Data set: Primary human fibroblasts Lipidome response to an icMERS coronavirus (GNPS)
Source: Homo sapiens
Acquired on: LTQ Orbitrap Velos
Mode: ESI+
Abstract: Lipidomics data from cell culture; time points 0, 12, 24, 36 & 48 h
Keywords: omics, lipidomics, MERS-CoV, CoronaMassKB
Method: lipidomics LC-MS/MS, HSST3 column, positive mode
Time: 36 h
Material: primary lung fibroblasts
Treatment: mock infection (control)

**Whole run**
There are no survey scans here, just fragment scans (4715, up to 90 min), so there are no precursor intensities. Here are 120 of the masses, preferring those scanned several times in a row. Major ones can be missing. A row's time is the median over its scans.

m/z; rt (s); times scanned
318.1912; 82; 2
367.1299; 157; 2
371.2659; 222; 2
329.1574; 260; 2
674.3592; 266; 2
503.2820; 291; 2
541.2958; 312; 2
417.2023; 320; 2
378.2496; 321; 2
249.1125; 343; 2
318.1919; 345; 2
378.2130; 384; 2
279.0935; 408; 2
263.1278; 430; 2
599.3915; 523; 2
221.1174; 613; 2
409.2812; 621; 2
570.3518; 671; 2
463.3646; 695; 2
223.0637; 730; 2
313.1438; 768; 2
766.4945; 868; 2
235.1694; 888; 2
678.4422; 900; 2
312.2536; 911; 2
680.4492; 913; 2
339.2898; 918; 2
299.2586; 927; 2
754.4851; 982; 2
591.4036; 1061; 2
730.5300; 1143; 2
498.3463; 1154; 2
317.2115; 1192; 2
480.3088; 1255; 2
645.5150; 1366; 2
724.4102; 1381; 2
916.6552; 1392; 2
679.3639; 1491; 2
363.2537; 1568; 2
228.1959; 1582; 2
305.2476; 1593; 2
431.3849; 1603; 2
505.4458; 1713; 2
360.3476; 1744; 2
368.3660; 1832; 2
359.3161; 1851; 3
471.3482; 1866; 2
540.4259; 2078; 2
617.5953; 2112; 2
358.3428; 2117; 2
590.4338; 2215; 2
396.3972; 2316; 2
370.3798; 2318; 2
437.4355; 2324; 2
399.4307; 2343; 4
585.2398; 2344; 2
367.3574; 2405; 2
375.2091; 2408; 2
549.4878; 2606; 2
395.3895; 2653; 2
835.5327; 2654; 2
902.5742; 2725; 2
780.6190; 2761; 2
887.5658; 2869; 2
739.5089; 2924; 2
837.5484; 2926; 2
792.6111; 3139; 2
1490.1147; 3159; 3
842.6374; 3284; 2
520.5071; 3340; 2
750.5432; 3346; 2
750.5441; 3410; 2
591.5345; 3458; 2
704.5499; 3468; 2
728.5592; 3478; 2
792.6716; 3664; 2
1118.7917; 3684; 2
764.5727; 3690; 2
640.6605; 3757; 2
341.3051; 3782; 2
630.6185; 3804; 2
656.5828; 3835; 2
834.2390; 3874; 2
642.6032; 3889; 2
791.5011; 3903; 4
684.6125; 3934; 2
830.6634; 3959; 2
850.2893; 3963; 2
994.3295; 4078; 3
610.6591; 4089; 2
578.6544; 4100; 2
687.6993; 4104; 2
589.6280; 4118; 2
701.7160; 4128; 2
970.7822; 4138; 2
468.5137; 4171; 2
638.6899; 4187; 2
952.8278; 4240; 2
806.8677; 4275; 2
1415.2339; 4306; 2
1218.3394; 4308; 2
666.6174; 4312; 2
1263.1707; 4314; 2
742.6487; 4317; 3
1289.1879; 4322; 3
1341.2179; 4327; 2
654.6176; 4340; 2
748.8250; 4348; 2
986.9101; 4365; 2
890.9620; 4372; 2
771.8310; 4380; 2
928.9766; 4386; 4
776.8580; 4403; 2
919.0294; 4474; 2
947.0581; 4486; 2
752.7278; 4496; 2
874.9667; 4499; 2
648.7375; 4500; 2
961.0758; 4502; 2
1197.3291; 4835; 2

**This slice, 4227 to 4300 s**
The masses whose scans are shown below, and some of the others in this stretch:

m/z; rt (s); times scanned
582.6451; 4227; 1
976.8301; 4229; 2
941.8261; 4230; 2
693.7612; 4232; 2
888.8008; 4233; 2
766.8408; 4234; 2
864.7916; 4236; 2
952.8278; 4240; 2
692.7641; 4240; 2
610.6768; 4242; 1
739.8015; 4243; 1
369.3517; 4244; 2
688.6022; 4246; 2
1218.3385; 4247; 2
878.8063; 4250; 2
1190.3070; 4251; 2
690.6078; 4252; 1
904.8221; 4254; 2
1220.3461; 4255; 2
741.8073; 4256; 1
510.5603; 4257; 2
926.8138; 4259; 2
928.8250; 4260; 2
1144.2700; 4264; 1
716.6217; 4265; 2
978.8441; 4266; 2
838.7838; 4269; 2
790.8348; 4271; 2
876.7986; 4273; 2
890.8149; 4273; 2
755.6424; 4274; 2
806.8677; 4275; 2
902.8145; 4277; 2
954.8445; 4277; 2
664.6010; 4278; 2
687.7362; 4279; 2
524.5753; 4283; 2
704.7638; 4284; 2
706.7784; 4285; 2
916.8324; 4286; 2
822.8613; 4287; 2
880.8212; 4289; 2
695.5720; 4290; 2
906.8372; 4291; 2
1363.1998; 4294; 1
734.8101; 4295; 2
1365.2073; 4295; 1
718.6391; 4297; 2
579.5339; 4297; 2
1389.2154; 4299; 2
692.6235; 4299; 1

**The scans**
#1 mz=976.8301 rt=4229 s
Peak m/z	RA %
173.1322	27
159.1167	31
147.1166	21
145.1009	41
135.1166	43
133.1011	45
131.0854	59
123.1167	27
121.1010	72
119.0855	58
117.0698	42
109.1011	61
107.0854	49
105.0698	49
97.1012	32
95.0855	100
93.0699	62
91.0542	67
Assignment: Ion formula probably C63H110NO6+.
Fragment ions:
m/z 173.1322 C13H17+
m/z 159.1167 C12H15+
m/z 147.1166 C11H15+
m/z 145.1009 C11H13+
m/z 135.1166 C10H15+
m/z 133.1011 C10H13+
m/z 131.0854 C10H11+
m/z 123.1167 C9H15+
m/z 121.1010 C9H13+
m/z 119.0855 C9H11+
m/z 117.0698 C9H9+
m/z 109.1011 C8H13+
m/z 107.0854 C8H11+
m/z 105.0698 C8H9+
m/z 97.1012 C7H13+
m/z 95.0855 C7H11+
m/z 93.0699 C7H9+
m/z 91.0542 C7H7+

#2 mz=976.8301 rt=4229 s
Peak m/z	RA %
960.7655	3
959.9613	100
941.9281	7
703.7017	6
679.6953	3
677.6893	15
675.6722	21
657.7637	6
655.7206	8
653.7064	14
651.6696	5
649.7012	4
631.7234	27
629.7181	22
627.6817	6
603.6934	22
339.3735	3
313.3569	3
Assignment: Ion formula probably C63H110NO6+.

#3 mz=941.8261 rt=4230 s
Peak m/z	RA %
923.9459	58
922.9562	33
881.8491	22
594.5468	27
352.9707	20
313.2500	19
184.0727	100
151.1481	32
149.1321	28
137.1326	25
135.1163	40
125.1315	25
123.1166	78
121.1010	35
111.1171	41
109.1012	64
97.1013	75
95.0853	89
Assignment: Small ions: 151.1481 C11H19+, 149.1321 C11H17+, 137.1326 C10H17+, 135.1163 C10H15+, 125.1315 C9H17+, 123.1166 C9H15+, 121.1010 C9H13+, 111.1171 C8H15+, 109.1012 C8H13+, 97.1013 C7H13+, 95.0853 C7H11+. No confident formula. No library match.

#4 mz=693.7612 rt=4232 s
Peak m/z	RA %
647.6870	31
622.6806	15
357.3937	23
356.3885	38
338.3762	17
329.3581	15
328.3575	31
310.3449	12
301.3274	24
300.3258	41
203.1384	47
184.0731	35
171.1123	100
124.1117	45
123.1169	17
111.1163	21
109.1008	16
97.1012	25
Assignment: Small ions: 124.1117 C8H14N+, 123.1169 C9H15+, 111.1163 C8H15+, 109.1008 C8H13+, 97.1012 C7H13+. No confident formula. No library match.

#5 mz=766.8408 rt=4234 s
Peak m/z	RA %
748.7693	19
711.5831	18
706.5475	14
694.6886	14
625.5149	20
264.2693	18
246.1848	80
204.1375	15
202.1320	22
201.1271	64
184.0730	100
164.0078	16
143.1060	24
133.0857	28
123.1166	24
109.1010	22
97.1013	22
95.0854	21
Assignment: Small ions: 123.1166 C9H15+, 109.1010 C8H13+, 97.1013 C7H13+, 95.0854 C7H11+. No confident formula. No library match.

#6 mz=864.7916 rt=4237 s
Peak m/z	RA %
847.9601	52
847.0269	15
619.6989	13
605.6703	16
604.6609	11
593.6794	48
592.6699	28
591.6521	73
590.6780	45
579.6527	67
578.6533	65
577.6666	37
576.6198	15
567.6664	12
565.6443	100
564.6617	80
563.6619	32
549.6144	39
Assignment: Ion formula probably C54H104NO6+. What was isolated is the M+2 isotope of that ion.

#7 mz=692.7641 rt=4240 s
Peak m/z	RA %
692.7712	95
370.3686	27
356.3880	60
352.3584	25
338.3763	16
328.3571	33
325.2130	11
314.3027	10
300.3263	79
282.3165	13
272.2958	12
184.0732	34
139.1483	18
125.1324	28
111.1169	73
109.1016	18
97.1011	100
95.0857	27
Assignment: Likely inorganic or metal-containing ion. This scan alone may not settle the call. (p = 0.76)

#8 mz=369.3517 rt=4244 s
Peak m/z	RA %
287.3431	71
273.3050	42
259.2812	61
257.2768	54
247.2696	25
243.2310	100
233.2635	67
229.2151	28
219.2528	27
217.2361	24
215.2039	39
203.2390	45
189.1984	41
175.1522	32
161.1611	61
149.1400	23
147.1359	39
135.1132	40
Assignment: Ion formula C27H45+; adduct and structure open. This scan alone may not settle the call. Some main peaks are unassigned, so the spectrum may be mixed.

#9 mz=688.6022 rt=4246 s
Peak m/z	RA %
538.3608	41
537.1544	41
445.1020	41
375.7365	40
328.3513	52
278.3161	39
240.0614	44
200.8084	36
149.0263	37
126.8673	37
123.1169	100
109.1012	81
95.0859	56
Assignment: Ion formula probably C47H78NO2+.

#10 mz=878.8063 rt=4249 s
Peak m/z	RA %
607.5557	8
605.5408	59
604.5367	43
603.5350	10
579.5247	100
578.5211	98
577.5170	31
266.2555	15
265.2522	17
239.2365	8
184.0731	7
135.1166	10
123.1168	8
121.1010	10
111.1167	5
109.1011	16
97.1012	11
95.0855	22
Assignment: Small ions: 135.1166 C10H15+, 123.1168 C9H15+, 121.1010 C9H13+, 111.1167 C8H15+, 109.1011 C8H13+, 97.1012 C7H13+, 95.0855 C7H11+. No confident formula. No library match.

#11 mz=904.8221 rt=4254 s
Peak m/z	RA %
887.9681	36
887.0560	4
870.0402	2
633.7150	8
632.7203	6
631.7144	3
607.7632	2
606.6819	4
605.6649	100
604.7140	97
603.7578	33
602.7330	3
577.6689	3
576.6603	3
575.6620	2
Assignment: Ion formula probably C57H108NO6+. What was isolated is the M+2 isotope of that ion.

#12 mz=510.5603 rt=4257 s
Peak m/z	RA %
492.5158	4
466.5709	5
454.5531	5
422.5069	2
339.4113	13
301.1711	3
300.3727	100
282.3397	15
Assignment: Ion formula C34H72NO+; adduct and structure open. This scan alone may not settle the call.

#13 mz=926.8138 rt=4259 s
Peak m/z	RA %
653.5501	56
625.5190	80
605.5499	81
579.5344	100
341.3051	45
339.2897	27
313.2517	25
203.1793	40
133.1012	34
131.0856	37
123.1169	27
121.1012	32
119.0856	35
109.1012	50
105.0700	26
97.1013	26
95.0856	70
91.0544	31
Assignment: [M+NH4]+ of TG 56:5, C59H104O6 (rule-based lipid annotation).
Fragment ions:
m/z 653.5501 C43H73O4+
m/z 625.5190 C41H69O4+
m/z 605.5499 C39H73O4+
m/z 579.5344 C37H71O4+
m/z 341.3051 C21H41O3+
m/z 339.2897 C21H39O3+
m/z 313.2517 C22H33O+
m/z 203.1793 C15H23+
m/z 133.1012 C10H13+
m/z 131.0856 C10H11+
m/z 123.1169 C9H15+
m/z 121.1012 C9H13+
m/z 119.0856 C9H11+
m/z 109.1012 C8H13+
m/z 105.0700 C8H9+
m/z 97.1013 C7H13+
m/z 95.0856 C7H11+
m/z 91.0544 C7H7+

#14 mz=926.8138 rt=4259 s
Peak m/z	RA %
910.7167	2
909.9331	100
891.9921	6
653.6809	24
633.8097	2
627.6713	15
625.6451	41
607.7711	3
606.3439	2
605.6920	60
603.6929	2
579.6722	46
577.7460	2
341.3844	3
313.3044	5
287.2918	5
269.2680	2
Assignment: Ion formula probably C59H108NO6+.

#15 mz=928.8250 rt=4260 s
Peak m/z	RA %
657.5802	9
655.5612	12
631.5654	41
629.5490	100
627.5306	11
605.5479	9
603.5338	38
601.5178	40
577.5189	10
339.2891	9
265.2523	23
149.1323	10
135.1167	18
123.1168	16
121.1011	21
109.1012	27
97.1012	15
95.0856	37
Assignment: Ion formula probably C59H110NO6+.
Fragment ions:
m/z 657.5802 C43H77O4+
m/z 631.5654 C41H75O4+
m/z 629.5490 C41H73O4+
m/z 627.5306 C41H71O4+
m/z 605.5479 C39H73O4+
m/z 603.5338 C39H71O4+
m/z 601.5178 C39H69O4+
m/z 577.5189 C37H69O4+
m/z 339.2891 C21H39O3+
m/z 265.2523 C18H33O+
m/z 149.1323 C11H17+
m/z 135.1167 C10H15+
m/z 123.1168 C9H15+
m/z 121.1011 C9H13+
m/z 109.1012 C8H13+
m/z 97.1012 C7H13+
m/z 95.0856 C7H11+

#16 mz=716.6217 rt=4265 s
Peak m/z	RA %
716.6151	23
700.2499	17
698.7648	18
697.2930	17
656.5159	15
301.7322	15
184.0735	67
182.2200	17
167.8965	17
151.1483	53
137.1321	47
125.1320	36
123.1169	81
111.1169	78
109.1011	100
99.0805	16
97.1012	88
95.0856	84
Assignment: Small ions: 151.1483 C11H19+, 137.1321 C10H17+, 125.1320 C9H17+, 123.1169 C9H15+, 111.1169 C8H15+, 109.1011 C8H13+, 97.1012 C7H13+, 95.0856 C7H11+. Ranked ion formulas (unconfirmed): C45H82NO5+, score 0.22. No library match.

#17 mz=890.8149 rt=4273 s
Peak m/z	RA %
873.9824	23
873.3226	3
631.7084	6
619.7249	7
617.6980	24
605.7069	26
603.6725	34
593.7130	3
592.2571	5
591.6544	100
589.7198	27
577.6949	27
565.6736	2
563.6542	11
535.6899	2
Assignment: Ion formula probably C56H108NO6+.

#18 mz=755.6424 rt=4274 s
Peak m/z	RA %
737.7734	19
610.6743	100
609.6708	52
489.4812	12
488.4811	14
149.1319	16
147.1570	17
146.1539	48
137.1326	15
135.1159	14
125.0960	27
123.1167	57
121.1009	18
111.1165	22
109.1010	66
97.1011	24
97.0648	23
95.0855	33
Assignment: Small ions: 149.1319 C11H17+, 146.1539 C8H20NO+, 137.1326 C10H17+, 135.1159 C10H15+, 123.1167 C9H15+, 121.1009 C9H13+, 111.1165 C8H15+, 109.1010 C8H13+, 97.1011 C7H13+, 95.0855 C7H11+. No confident formula. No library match.

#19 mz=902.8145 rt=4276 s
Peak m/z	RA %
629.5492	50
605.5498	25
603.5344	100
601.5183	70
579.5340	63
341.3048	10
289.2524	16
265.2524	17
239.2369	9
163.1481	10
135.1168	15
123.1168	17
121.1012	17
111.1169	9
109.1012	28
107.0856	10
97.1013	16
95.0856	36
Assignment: [M+NH4]+ of TG 54:3, C57H104O6 (rule-based lipid annotation).
Fragment ions:
m/z 629.5492 C41H73O4+
m/z 605.5498 C39H73O4+
m/z 603.5344 C39H71O4+
m/z 601.5183 C39H69O4+
m/z 579.5340 C37H71O4+
m/z 341.3048 C21H41O3+
m/z 289.2524 C20H33O+
m/z 265.2524 C18H33O+
m/z 239.2369 C16H31O+
m/z 163.1481 C12H19+
m/z 135.1168 C10H15+
m/z 123.1168 C9H15+
m/z 121.1012 C9H13+
m/z 111.1169 C8H15+
m/z 109.1012 C8H13+
m/z 107.0856 C8H11+
m/z 97.1013 C7H13+
m/z 95.0856 C7H11+

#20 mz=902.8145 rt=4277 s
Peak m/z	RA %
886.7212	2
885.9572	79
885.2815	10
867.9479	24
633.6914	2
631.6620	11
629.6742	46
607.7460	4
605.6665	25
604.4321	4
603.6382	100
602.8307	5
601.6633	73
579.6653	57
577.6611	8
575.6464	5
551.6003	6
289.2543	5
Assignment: Ion formula C57H108NO6+; adduct and structure open.

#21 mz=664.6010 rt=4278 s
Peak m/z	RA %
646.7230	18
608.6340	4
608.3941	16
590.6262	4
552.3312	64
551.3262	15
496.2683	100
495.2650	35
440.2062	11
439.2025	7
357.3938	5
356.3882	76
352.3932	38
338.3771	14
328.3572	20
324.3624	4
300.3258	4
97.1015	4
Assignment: Ion formula probably C45H78NO2+. This scan alone may not settle the call.

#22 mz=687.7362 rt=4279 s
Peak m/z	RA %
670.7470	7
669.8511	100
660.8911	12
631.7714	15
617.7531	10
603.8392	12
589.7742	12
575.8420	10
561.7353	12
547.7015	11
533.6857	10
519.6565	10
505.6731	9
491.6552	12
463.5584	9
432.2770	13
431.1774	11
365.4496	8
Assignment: Likely inorganic or metal-containing ion. (p = 0.65)

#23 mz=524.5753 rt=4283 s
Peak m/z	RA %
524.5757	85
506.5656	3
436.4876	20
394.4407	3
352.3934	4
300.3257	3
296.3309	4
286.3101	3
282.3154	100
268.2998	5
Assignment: Likely formula C35H74NO ([M]+, ion C35H74NO+). (p = 0.76). Class: Organonitrogen compounds.
Fragment ions:
m/z 524.5757 C35H74NO+ precursor
m/z 436.4876 C30H62N+ (C5H12O lost)
m/z 296.3309 C20H42N+
m/z 282.3154 C19H40N+
m/z 268.2998 C18H38N+

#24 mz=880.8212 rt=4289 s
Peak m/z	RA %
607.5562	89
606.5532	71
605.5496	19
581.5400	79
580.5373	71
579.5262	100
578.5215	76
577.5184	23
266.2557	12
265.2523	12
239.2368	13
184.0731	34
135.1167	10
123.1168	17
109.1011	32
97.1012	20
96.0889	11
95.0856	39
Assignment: Small ions: 135.1167 C10H15+, 123.1168 C9H15+, 109.1011 C8H13+, 97.1012 C7H13+, 95.0856 C7H11+. No confident formula. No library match.

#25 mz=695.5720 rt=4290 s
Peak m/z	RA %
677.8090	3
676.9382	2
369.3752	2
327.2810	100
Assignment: Ion formula C47H76NaO2+; adduct and structure open. This scan alone may not settle the call. Some main peaks are unassigned, so the spectrum may be mixed.

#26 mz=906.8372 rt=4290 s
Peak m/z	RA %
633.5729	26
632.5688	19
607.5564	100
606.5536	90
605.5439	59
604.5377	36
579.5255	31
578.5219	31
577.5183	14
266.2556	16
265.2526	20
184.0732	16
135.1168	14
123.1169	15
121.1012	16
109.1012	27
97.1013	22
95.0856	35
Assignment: Small ions: 135.1168 C10H15+, 123.1169 C9H15+, 121.1012 C9H13+, 109.1012 C8H13+, 97.1013 C7H13+, 95.0856 C7H11+. No confident formula. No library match.

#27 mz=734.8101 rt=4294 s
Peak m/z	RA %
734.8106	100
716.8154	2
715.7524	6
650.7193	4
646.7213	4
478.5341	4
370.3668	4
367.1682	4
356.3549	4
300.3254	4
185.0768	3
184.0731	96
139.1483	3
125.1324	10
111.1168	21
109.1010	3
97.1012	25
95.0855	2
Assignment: Small ions: 125.1324 C9H17+, 111.1168 C8H15+, 97.1012 C7H13+. No confident formula. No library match.

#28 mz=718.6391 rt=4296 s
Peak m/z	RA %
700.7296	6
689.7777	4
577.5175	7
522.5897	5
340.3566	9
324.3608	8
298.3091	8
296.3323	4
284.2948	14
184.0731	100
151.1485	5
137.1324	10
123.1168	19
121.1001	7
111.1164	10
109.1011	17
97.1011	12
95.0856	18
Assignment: Small ions: 151.1485 C11H19+, 137.1324 C10H17+, 123.1168 C9H15+, 111.1164 C8H15+, 109.1011 C8H13+, 97.1011 C7H13+, 95.0856 C7H11+. No confident formula. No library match.

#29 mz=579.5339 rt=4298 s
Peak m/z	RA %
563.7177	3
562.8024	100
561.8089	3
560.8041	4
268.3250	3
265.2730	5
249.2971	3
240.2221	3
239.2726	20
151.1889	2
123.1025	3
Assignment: Ion formula C37H71O4+; adduct and structure open. This scan alone may not settle the call.

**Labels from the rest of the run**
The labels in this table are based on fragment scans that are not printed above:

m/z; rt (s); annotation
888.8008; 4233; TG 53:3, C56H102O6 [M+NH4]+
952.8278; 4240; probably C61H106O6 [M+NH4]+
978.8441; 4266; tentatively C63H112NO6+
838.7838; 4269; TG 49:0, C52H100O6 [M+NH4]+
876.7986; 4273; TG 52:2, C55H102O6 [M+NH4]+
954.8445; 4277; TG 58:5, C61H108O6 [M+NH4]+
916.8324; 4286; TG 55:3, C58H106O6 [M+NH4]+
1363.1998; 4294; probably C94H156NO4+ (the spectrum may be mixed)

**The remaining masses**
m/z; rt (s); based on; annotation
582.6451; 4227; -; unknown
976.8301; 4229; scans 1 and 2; tentatively C63H110NO6+
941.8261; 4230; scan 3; unknown
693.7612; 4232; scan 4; unknown
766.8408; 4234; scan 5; unknown
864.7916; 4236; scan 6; perhaps an isotope peak of C54H104NO6+
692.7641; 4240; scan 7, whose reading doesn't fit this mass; unknown
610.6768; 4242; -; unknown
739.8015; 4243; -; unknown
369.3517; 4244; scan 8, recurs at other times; probably C27H45+ (the spectrum may be mixed) (perhaps background, or a peak's tail)
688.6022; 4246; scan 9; tentatively C47H78NO2+
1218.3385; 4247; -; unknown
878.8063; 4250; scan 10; unknown
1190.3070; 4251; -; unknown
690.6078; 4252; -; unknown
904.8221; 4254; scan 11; perhaps an isotope peak of C57H108NO6+
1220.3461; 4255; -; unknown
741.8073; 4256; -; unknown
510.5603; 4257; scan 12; probably C34H72NO+
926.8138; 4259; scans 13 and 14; TG 56:5, C59H104O6 [M+NH4]+
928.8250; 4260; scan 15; tentatively C59H110NO6+
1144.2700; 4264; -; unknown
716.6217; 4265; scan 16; unknown
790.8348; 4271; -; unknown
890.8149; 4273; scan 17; tentatively C56H108NO6+
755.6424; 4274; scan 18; unknown
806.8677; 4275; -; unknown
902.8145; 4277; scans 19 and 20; TG 54:3, C57H104O6 [M+NH4]+
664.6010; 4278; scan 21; tentatively C45H78NO2+
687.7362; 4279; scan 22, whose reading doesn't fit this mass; unknown
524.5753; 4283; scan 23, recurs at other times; probably C35H74NO [M]+ (perhaps background, or a peak's tail)
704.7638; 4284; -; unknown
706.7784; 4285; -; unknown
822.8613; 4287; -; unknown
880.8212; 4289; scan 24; unknown
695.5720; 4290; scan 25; probably C47H76NaO2+ (the spectrum may be mixed)
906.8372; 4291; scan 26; unknown
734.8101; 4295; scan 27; unknown
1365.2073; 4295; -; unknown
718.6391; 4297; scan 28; unknown
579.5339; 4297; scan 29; probably C37H71O4+
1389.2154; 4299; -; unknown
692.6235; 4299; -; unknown